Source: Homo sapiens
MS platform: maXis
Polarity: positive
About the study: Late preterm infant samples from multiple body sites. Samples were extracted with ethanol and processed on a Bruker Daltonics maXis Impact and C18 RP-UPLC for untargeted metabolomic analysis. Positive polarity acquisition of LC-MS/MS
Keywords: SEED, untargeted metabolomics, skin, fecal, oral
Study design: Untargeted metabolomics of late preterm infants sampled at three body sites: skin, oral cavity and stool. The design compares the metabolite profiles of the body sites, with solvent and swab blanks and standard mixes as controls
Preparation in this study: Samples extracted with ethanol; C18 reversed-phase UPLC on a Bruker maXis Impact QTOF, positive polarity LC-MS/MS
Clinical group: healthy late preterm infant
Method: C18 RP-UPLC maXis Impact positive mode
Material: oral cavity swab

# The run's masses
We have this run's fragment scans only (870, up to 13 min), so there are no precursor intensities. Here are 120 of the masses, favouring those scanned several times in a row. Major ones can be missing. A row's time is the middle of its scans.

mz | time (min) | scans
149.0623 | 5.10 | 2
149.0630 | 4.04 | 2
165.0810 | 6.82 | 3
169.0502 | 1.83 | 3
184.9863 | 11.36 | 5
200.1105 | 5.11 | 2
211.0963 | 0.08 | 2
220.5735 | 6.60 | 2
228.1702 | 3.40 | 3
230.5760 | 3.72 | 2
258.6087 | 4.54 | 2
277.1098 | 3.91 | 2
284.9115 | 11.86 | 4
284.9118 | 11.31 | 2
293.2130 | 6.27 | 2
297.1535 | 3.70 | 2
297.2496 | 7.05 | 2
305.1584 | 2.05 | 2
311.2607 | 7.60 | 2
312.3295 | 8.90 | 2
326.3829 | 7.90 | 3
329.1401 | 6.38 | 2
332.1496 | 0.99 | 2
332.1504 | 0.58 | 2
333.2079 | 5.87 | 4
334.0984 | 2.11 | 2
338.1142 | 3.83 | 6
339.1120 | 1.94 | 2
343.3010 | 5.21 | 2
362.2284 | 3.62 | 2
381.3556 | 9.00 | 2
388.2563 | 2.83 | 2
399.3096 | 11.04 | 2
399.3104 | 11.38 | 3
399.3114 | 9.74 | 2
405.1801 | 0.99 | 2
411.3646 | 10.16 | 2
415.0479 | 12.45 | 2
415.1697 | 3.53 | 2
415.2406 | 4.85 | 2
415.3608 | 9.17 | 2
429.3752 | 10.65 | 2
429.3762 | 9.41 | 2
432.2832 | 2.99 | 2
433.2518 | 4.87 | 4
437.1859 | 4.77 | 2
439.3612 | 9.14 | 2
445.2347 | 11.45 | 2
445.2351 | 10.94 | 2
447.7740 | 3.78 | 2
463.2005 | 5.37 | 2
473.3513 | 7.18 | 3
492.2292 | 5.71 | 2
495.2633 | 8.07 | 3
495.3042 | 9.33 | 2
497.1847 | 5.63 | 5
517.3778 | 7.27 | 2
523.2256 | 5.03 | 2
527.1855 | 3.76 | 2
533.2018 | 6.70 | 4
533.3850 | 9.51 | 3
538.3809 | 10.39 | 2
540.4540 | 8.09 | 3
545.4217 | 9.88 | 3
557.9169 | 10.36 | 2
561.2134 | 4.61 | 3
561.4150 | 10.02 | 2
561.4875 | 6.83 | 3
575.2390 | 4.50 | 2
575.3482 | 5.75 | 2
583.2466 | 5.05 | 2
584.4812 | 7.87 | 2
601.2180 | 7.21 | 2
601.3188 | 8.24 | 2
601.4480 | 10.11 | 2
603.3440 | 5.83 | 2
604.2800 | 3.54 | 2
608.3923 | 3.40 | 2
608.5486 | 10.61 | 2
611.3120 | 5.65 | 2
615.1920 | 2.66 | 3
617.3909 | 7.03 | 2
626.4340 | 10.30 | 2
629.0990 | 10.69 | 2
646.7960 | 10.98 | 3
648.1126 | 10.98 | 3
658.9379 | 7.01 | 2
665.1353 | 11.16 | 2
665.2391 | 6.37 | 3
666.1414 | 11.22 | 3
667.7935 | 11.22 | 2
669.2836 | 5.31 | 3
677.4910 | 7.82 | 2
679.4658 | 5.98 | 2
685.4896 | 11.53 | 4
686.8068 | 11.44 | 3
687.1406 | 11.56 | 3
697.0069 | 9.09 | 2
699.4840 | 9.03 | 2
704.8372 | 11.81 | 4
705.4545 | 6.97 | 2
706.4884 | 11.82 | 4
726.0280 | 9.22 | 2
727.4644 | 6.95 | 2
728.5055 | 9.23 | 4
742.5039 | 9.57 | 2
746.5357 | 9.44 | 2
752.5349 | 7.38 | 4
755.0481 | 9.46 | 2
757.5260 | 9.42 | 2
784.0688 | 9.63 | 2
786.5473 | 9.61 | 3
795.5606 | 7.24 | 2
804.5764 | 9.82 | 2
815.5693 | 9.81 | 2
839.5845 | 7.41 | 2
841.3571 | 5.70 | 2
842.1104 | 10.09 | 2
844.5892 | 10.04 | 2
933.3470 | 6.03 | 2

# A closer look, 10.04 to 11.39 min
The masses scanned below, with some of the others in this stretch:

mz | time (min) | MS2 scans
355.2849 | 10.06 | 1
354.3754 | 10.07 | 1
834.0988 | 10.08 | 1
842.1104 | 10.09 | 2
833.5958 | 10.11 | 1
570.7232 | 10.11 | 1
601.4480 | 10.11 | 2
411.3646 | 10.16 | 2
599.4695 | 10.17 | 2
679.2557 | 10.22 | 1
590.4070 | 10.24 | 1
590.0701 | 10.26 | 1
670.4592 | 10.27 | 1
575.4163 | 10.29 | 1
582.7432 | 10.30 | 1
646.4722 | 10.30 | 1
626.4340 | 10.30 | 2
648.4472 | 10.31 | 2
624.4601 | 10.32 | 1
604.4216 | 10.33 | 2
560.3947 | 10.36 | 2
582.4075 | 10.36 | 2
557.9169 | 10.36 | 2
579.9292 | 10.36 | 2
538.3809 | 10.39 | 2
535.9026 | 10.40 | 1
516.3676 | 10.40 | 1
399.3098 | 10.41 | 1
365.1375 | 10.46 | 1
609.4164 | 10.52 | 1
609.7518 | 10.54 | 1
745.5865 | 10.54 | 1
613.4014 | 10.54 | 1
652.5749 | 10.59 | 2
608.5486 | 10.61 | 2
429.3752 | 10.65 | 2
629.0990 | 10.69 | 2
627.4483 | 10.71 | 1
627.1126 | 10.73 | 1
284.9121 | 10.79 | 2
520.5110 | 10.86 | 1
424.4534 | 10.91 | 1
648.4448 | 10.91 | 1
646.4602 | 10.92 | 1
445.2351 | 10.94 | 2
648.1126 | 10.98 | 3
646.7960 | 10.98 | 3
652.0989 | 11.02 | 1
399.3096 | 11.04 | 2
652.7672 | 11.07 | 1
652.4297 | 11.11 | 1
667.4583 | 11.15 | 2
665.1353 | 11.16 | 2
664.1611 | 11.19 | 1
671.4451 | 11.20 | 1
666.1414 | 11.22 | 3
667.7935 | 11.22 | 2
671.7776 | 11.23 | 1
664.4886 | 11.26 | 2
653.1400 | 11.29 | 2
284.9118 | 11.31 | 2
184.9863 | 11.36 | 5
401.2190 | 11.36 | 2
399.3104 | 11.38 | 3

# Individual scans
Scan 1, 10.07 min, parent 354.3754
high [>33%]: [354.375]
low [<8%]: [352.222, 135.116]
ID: Ion formula C23H48NO+; adduct and structure open. This scan alone may not settle the call.

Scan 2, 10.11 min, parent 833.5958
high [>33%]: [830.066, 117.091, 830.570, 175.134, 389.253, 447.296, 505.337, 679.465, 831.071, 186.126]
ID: No formula scored well. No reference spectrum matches.

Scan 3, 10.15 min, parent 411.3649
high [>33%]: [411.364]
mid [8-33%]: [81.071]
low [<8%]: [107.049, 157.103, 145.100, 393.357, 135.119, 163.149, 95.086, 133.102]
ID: Ion formula C29H47O+; adduct and structure open. Estimated probability 0.96. Class: Steroids and steroid derivatives. This scan alone may not settle the call.
Annotated peaks: m/z 81.071 C6H9+; m/z 95.086 C7H11+; m/z 107.049 C7H7O+; m/z 133.102 C10H13+; m/z 135.119 C10H15+; m/z 145.100 C11H13+; m/z 157.103 C12H13+; m/z 163.149 C12H19+; m/z 393.357 C29H45+ (H2O lost); m/z 411.364 C29H47O+ precursor
Chance of each structure for C29H46O [M+H]+: Stigmasta-3,5-dien-7-one, CCC(CCC(C)C1CCC2C3C(=O)C=C4C=CCCC4(C)C3CCC12C)C(C)C 0.33; CCC(CCC(C)C1CCC2C3=CC=C4CC(O)C=CC4(C)C3CCC21C)C(C)C 0.10; CCC(CCC(C)C1CCC2C3CC(=O)C4=CC=CCC4(C)C3CCC12C)C(C)C 0.04; C=C1CCC(O)CC1=CC=C1CCCC2(C)C1CCC2C(C)C=CC(CC)C(C)C 0.03; other 0.50

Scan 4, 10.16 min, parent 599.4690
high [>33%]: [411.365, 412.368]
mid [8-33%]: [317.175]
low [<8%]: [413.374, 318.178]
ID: C38H63O5+; most likely C38H62O5 as [M+H]+. No structure assigned. Estimated probability 0.74.
Annotated peaks: m/z 317.175 C19H25O4+; m/z 411.365 C29H47O+ (C9H16O4 lost)
Chance of each structure for C38H62O5 [M+H]+: CCC(CCC(C)C1CCC2C3C(=O)C=C4CC(OC(=O)CCCCCCCC(=O)O)CCC4(C)C3CCC12C)C(C)C (in silico) 0.15; other 0.85

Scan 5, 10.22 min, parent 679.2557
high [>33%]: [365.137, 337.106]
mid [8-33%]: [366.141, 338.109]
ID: Tentative formulas, best first: C33H43O15+, score 0.15. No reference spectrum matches.

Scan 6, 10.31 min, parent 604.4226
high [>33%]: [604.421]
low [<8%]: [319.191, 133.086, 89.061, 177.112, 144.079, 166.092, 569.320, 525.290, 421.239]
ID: Small ions: 89.061 C4H9O2+. No formula scored well. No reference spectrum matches.

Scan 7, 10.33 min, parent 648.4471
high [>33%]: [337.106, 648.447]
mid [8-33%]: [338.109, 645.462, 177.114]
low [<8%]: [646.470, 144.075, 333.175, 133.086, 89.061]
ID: Tentative formulas, best first: C37H62NO8+, score 0.20. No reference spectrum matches.

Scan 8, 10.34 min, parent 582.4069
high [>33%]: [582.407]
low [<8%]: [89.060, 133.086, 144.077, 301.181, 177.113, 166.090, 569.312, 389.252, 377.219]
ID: Small ions: 89.060 C4H9O2+. No formula scored well. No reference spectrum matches.

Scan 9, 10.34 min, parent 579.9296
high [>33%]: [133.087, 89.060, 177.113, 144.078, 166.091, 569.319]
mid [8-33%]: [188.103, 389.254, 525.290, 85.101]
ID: Small ions: 89.060 C4H9O2+, 85.101 C6H13+. No formula scored well. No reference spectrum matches.

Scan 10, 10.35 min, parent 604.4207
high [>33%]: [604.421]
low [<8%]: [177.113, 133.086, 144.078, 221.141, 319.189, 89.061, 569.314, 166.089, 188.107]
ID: Small ions: 89.061 C4H9O2+. No formula scored well. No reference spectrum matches.

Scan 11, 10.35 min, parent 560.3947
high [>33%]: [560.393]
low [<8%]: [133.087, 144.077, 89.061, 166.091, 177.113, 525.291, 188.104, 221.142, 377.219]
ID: Small ions: 89.061 C4H9O2+. No formula scored well. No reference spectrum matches.

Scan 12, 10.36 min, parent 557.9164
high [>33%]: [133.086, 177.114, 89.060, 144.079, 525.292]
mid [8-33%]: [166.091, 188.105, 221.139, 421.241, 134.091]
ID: Small ions: 89.060 C4H9O2+. No formula scored well. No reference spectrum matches.

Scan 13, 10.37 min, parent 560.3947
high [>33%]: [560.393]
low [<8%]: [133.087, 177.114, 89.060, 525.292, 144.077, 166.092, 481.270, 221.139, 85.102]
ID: Small ions: 89.060 C4H9O2+, 85.102 C6H13+. No formula scored well. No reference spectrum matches.

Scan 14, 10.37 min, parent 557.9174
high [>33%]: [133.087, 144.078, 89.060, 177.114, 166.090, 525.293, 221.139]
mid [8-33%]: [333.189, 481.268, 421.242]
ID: Small ions: 89.060 C4H9O2+. No formula scored well. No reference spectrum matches.

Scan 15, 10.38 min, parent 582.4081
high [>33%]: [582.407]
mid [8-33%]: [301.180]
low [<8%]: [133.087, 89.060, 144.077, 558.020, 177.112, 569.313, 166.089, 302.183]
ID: Small ions: 89.060 C4H9O2+. No formula scored well. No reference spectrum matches.

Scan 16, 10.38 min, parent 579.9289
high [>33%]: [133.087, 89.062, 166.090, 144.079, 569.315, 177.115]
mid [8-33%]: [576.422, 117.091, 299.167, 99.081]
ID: Small ions: 89.062 C4H9O2+. No formula scored well. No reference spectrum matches.

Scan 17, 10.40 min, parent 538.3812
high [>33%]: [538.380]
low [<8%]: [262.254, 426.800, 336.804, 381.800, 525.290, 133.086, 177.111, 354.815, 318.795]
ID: No formula scored well. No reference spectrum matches.

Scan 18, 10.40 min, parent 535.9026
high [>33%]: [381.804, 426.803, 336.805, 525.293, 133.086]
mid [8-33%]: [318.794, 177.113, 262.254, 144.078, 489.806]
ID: Reads as inorganic or metal-containing ion. Estimated probability 0.80.

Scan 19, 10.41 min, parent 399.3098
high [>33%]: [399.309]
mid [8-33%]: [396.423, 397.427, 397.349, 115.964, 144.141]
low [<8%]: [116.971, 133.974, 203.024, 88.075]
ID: Small ions: 144.141 C8H18NO+, 88.075 C4H10NO+. No formula scored well. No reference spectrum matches.

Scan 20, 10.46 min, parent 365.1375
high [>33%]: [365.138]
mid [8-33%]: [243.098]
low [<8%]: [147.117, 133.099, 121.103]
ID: Tentative composition C20H22NaO5+. Estimated probability 0.58.
Annotated peaks: m/z 121.103 C9H13+; m/z 243.098 C13H16NaO3+ (C7H6O2 lost); m/z 365.138 C20H22NaO5+ precursor

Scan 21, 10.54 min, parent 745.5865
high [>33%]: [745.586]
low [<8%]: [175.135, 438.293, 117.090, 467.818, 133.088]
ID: Tentative composition C40H82NaO10+. This ion alone may not settle the call. Estimated probability 0.65.
Annotated peaks: m/z 117.090 C6H13O2+; m/z 175.135 C9H19O3+; m/z 745.586 C40H82NaO10+ precursor

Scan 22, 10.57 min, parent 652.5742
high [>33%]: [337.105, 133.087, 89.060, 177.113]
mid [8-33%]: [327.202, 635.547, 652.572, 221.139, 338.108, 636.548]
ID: C36H78NO8+; most likely C36H74O8 as [M+NH4]+. No structure assigned. Estimated probability 0.97. Class: Organooxygen compounds.
Annotated peaks: m/z 327.202 C14H31O8+; m/z 635.547 C36H75O8+ (NH3 lost); m/z 652.572 C36H78NO8+ precursor
Chance of each structure for C36H74O8 [M+NH4]+: CCCCCCCCCCCCCCCCCCCCCCOCCOCCOCCOCCOCCOCCOCCO (in silico) 0.11; other 0.89

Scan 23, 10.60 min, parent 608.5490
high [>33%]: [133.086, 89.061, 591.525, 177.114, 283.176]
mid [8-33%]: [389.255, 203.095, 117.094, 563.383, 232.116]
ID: Tentative composition C34H74NO7+. Estimated probability 0.56.
Annotated peaks: m/z 283.176 C12H27O7+; m/z 591.525 C34H71O7+ (NH3 lost)
Chance of each structure for C34H70O7 [M+NH4]+: CCCCCCCCCCCCCCCCCCCCCCOCCOCCOCCOCCOCCOCCO (in silico) 0.15; other 0.85

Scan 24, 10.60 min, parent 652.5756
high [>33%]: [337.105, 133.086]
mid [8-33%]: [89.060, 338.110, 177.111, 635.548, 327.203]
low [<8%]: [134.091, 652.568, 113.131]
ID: C36H78NO8+; most likely C36H74O8 as [M+NH4]+. No structure assigned.

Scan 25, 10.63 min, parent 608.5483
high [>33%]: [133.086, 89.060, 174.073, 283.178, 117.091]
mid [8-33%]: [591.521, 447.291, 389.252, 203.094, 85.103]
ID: Tentative composition C34H74NO7+. Estimated probability 0.56.
Annotated peaks: m/z 85.103 C6H13+; m/z 117.091 C6H13O2+; m/z 203.094 C9H15O5+; m/z 283.178 C12H27O7+; m/z 591.521 C34H71O7+ (NH3 lost)
Chance of each structure for C34H70O7 [M+NH4]+: CCCCCCCCCCCCCCCCCCCCCCOCCOCCOCCOCCOCCOCCO (in silico) 0.15; other 0.85

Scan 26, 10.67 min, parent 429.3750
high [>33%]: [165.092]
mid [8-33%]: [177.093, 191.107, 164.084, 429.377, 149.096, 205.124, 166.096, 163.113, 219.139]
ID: C29H49O2+; most likely C29H48O2 as [M+H]+. No structure assigned. Estimated probability 0.74. Class: Prenol lipids.
Annotated peaks: m/z 149.096 C10H13O+; m/z 163.113 C11H15O+; m/z 165.092 C10H13O2+; m/z 177.093 C11H13O2+; m/z 191.107 C12H15O2+; m/z 205.124 C13H17O2+; m/z 219.139 C14H19O2+; m/z 429.377 C29H49O2+ precursor

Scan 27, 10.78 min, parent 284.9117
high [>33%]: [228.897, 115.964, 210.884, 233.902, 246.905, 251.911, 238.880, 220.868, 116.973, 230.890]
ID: Reads as inorganic or metal-containing ion. Estimated probability 0.80.

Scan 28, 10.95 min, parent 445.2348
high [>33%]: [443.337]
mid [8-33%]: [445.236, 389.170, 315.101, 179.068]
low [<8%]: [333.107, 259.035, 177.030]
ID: Tentative composition C20H39NaO7P+. Some main peaks are unassigned, so the spectrum may be mixed.

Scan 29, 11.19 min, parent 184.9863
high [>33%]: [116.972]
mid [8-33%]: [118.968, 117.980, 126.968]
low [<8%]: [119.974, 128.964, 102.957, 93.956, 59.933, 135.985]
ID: Reads as inorganic or metal-containing ion. Estimated probability 0.80.

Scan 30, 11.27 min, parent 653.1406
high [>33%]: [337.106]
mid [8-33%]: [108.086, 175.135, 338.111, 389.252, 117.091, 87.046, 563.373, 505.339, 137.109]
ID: Small ions: 137.109 C8H13N2+, 87.046 C4H7O2+. No formula scored well. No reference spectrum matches.

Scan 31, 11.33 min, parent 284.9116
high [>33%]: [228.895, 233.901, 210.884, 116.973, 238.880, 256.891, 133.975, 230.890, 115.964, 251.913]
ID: Reads as inorganic or metal-containing ion. Estimated probability 0.80.

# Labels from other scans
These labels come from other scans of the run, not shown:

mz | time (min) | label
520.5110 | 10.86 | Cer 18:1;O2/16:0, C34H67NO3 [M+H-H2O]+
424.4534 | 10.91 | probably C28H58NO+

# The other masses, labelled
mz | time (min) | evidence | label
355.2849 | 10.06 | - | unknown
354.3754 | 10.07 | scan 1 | probably C23H48NO+
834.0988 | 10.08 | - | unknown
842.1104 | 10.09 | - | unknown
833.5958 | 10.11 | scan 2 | unknown
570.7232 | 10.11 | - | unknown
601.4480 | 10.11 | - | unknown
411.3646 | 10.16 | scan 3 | probably C29H47O+
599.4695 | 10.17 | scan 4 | probably C38H62O5 [M+H]+
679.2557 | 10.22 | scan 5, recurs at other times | unknown (perhaps background, or a peak's tail)
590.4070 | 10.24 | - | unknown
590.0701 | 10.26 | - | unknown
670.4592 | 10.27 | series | likely an ethoxylated polymer, one of a series with steps of C2H4O
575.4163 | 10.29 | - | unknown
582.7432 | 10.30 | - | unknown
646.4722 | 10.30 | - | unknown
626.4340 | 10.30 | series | likely an ethoxylated polymer, one of a series with steps of C2H4O
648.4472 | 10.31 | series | likely an ethoxylated polymer, one of a series with steps of C2H4O
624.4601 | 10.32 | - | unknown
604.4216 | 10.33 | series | likely an ethoxylated polymer, one of a series with steps of C2H4O
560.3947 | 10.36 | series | likely an ethoxylated polymer, one of a series with steps of C2H4O
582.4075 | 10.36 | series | likely an ethoxylated polymer, one of a series with steps of C2H4O
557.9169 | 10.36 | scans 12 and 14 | unknown
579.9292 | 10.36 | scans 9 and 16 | unknown
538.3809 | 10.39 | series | likely an ethoxylated polymer, one of a series with steps of C2H4O
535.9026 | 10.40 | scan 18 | probably an inorganic or metal-containing ion
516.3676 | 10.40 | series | likely an ethoxylated polymer, one of a series with steps of C2H4O
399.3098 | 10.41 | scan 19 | unknown
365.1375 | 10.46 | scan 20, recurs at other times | tentatively C20H22NaO5+ (perhaps background, or a peak's tail)
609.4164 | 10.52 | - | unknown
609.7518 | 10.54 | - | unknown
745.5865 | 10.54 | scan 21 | tentatively C40H82NaO10+
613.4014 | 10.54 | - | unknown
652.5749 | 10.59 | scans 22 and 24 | probably C36H74O8 [M+NH4]+
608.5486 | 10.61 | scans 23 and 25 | tentatively C34H74NO7+
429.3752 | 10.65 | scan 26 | probably C29H48O2 [M+H]+
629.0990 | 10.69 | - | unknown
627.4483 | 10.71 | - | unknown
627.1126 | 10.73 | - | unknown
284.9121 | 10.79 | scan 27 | probably an inorganic or metal-containing ion
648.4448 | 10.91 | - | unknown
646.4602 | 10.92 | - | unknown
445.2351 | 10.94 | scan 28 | tentatively C20H39NaO7P+ (the spectrum may be mixed)
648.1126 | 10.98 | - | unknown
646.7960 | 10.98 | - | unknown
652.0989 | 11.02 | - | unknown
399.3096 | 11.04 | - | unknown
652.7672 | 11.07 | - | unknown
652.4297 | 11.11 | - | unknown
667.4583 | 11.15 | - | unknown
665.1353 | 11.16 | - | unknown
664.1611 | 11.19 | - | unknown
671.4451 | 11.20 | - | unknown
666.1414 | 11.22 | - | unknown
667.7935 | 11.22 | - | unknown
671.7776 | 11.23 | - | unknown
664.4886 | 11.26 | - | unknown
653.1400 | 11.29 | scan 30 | unknown
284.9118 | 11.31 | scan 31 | probably an inorganic or metal-containing ion
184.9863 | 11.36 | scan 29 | probably an inorganic or metal-containing ion
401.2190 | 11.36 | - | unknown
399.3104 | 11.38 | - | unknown